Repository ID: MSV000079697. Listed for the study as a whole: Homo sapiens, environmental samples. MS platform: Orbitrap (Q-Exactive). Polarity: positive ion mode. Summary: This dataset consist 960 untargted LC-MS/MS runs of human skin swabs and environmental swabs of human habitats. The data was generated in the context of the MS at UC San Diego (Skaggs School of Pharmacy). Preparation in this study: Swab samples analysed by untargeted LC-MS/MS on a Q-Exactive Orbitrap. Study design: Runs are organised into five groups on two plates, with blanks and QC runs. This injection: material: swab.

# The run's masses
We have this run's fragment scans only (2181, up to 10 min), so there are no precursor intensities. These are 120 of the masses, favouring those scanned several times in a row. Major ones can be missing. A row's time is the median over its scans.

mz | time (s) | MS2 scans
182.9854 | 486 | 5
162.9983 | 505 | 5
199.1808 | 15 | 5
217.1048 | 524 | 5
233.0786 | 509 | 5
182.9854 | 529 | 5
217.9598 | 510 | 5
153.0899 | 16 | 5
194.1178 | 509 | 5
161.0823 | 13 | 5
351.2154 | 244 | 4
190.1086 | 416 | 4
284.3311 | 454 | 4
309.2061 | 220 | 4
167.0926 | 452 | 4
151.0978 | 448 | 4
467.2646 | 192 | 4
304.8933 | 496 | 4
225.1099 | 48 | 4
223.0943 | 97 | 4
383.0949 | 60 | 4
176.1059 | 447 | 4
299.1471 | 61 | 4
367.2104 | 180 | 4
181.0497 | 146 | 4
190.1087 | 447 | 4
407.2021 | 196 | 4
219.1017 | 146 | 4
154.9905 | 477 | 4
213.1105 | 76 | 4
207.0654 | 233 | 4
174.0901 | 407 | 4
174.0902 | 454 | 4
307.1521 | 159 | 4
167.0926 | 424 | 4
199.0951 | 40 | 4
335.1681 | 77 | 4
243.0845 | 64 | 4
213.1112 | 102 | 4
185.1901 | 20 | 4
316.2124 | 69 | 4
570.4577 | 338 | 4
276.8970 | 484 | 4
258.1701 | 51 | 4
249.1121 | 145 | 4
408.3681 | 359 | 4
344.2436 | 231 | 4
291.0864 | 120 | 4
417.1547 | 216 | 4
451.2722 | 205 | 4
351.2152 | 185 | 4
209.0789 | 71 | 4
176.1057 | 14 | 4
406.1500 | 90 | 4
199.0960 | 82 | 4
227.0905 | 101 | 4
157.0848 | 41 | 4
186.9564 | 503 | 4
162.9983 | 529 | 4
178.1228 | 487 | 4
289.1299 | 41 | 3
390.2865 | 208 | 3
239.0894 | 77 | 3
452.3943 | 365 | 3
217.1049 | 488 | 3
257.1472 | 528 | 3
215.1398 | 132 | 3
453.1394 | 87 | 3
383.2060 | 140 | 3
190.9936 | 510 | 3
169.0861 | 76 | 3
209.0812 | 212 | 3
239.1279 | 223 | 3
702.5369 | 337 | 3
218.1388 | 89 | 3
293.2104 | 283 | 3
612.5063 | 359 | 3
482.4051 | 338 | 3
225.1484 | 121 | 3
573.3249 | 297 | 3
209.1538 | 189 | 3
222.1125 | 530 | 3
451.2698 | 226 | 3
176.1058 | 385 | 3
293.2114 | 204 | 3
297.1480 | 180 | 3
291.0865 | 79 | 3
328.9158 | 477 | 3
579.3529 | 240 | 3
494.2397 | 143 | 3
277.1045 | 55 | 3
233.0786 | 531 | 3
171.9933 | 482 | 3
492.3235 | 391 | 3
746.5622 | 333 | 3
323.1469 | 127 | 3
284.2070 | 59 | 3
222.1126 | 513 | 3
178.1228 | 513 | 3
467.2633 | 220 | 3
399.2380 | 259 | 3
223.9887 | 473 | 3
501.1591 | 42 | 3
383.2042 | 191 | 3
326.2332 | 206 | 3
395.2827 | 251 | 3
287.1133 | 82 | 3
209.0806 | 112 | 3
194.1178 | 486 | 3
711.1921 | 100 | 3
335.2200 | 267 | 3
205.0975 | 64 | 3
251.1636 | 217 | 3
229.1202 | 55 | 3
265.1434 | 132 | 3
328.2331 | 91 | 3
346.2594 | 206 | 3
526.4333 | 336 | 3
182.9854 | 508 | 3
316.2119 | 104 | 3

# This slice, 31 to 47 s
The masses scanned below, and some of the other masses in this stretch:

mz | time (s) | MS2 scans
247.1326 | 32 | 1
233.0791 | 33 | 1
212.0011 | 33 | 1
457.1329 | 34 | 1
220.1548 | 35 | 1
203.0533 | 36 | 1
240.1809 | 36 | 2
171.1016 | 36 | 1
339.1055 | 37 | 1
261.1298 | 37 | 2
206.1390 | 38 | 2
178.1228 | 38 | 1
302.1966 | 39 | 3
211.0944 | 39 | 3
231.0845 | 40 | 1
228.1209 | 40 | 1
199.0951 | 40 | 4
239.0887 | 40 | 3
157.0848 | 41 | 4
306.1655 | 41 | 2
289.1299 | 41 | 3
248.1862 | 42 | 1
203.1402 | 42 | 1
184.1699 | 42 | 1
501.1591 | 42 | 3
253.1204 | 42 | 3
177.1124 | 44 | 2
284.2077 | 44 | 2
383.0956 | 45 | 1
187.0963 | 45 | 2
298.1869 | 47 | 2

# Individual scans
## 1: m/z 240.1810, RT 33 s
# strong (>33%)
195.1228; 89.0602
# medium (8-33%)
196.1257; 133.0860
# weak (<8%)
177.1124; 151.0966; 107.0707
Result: [M+NH4]+ of C10H22O5, probably 3,6,9,12-Tetraoxatetradecan-1-ol, CCOCCOCCOCCOCCO. Class: Organooxygen compounds.
Ranked candidates for C10H22O5 [M+NH4]+: 3,6,9,12-Tetraoxatetradecan-1-ol, CCOCCOCCOCCOCCO 73%; other 27%

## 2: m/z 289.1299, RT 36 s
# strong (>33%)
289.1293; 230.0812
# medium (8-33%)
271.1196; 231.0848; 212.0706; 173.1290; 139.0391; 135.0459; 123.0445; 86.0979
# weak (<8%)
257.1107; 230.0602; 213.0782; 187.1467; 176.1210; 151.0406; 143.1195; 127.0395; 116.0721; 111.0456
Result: Ion C14H17N4O3+, likely [M+H]+ of C14H16N4O3; structure open.

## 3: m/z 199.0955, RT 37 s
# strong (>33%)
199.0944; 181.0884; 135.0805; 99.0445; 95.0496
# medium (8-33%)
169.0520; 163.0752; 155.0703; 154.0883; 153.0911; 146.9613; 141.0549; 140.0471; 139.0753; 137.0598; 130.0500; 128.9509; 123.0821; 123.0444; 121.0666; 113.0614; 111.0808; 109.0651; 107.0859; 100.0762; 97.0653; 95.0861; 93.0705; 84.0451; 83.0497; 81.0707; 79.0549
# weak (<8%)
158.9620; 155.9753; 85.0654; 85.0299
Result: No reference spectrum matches. Formula: undetermined. Neutral losses: 2 H2O to 163.0752, CH2O2 to 153.0911, C2H4O2 to 139.0753, CH2O2 + H2O to 135.0805. By mass alone: 155.0703 C8H11O3+, 135.0805 C9H11O+, 99.0445 C5H7O2+, 95.0496 C6H7O+, 93.0705 C7H9+.

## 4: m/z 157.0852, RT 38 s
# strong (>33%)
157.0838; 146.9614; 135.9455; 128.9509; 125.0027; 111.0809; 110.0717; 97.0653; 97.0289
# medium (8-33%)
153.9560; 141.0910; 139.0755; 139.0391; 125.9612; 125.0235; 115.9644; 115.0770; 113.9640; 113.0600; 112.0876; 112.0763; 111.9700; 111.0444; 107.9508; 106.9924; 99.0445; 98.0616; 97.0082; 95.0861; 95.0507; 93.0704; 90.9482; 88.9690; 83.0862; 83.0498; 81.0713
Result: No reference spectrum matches. Formula: undetermined. Neutral losses: H2O to 139.0755, CH2O2 to 111.0809, C2H6O to 111.0444, C2H4O2 to 97.0653. By mass alone: 111.0809 C7H11O+, 110.0717 C5H8N3+, 99.0445 C5H7O2+, 97.0653 C6H9O+, 97.0289 C5H5O2+. Often a marker: 110.0717 (histidine immonium); isomers are possible.

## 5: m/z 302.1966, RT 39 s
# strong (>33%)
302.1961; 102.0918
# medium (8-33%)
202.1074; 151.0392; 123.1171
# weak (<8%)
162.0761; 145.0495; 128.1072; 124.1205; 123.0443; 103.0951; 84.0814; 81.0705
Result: Ion formula probably C15H28NO5+.
Ranked candidates for C15H27NO5 [M+H]+: CC1(C)CC(O)CC(C)(C)N1CCOC(=O)CCC(=O)O 41%; CC1(C)CC(OC(=O)CCC(=O)O)CC(C)(C)N1CCO 8%; other 51%

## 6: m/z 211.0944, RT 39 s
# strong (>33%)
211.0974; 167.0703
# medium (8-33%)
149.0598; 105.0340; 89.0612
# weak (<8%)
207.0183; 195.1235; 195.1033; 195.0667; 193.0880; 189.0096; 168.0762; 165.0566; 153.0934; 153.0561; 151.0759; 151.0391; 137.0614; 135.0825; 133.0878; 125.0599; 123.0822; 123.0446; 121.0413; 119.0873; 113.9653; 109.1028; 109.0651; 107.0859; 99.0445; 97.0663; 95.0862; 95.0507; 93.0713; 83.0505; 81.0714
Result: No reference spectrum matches. Formula: undetermined. By mass alone: 99.0445 C5H7O2+, 95.0862 C7H11+.

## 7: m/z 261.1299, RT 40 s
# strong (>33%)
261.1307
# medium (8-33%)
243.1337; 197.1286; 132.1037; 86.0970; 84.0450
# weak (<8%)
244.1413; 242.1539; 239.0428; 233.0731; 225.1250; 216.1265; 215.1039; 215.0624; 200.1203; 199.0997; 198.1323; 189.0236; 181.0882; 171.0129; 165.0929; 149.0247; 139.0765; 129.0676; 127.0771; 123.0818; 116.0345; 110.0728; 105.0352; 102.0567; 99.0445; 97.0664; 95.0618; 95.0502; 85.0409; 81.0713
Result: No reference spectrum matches. Formula: undetermined.

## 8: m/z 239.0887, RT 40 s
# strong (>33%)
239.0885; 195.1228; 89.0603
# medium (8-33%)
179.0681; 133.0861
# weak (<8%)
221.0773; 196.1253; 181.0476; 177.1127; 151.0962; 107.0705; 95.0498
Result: The ion is C10H16NaO5+. A better scan would help confirm this.

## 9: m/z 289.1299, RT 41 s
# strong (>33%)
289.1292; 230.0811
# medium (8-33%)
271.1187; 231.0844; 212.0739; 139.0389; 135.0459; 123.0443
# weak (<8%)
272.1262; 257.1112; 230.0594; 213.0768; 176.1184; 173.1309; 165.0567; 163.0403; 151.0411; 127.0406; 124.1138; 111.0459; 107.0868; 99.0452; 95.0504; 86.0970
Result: Ion C14H17N4O3+, likely [M+H]+ of C14H16N4O3; structure open. A better scan would help confirm this.

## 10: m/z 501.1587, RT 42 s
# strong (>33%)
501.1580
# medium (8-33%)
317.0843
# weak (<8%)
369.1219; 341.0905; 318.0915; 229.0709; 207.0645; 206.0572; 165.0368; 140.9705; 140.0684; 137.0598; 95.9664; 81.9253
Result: Tentatively COc1cc(OC)c(OC2OC(COC3OCC(O)(CO)C3O)C(O)C(O)C2O)c(OC)c1 or a related isomer (C20H30O13, [M+Na]+). Class: Organooxygen compounds.

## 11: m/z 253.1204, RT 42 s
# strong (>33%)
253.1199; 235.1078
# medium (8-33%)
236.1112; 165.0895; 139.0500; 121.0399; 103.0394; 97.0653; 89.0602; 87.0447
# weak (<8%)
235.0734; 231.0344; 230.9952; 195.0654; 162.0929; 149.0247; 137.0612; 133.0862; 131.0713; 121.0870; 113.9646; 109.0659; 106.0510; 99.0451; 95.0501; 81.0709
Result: Ion formula probably C12H17N2O4+.

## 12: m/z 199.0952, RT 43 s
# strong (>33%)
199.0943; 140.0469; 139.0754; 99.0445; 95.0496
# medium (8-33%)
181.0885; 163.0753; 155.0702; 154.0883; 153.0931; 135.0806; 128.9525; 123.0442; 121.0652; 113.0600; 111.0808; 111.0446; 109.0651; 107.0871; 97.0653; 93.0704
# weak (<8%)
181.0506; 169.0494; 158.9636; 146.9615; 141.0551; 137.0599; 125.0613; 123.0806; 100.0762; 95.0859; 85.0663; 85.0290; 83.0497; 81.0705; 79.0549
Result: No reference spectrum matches. Formula: undetermined. Neutral losses: 2 H2O to 163.0753, C2H4O2 to 139.0754. By mass alone: 155.0702 C8H11O3+, 135.0806 C9H11O+, 123.0442 C7H7O2+, 99.0445 C5H7O2+, 95.0496 C6H7O+.

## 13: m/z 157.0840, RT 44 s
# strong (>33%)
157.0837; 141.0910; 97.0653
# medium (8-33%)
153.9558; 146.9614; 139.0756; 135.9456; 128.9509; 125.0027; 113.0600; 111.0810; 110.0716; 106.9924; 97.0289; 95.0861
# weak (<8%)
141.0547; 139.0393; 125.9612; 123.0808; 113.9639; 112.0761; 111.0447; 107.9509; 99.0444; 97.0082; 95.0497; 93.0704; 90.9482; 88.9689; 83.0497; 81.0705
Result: Ion formula probably C6H14NaO3+. This spectrum alone may not be enough to confirm it.

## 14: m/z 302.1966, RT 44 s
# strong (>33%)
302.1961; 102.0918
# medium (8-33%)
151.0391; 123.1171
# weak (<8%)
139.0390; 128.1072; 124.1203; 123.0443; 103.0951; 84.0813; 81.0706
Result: [M+H]+ of C15H27NO5, probably CC1(C)CC(OC(=O)CCC(=O)O)CC(C)(C)N1CCO.
Ranked candidates for C15H27NO5 [M+H]+: CC1(C)CC(OC(=O)CCC(=O)O)CC(C)(C)N1CCO 71%; other 29%

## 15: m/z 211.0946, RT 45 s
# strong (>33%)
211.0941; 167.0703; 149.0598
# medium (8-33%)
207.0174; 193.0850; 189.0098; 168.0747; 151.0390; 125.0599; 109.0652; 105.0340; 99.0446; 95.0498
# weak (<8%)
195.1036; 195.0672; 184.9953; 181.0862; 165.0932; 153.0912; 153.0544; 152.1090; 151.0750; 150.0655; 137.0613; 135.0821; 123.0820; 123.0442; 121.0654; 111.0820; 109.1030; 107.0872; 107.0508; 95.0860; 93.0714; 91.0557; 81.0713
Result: Ion formula probably C9H16NaO4+. A better scan would help confirm this.

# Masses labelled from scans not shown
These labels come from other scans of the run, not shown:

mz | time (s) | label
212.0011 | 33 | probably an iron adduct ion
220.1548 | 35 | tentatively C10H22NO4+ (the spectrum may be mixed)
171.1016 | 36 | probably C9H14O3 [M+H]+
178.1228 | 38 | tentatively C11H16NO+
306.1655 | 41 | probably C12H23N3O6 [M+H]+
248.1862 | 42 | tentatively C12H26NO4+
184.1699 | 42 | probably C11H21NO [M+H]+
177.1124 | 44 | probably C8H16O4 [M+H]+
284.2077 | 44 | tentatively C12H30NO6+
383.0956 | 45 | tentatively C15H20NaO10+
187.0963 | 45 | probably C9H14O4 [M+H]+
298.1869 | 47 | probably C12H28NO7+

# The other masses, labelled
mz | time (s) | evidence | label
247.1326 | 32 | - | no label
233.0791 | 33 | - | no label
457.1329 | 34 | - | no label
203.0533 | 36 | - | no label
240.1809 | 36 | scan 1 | likely 3,6,9,12-Tetraoxatetradecan-1-ol, C10H22O5 [M+NH4]+, usually a lab contaminant
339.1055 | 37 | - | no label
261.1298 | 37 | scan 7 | no label
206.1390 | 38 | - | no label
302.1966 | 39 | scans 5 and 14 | likely CC1(C)CC(OC(=O)CCC(=O)O)CC(C)(C)N1CCO, C15H27NO5 [M+H]+, usually a lab contaminant
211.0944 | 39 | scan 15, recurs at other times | tentatively C9H16NaO4+ (perhaps background, or a peak's tail)
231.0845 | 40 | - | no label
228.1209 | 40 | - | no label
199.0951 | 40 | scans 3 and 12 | no label
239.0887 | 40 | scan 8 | probably C10H16NaO5+
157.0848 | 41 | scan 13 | tentatively C6H14NaO3+
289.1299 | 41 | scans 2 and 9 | probably C14H16N4O3 [M+H]+
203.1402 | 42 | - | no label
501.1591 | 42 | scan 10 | tentatively COc1cc(OC)c(OC2OC(COC3OCC(O)(CO)C3O)C(O)C(O)C2O)c(OC)c1 or an isomer, C20H30O13 [M+Na]+
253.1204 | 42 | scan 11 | tentatively C12H17N2O4+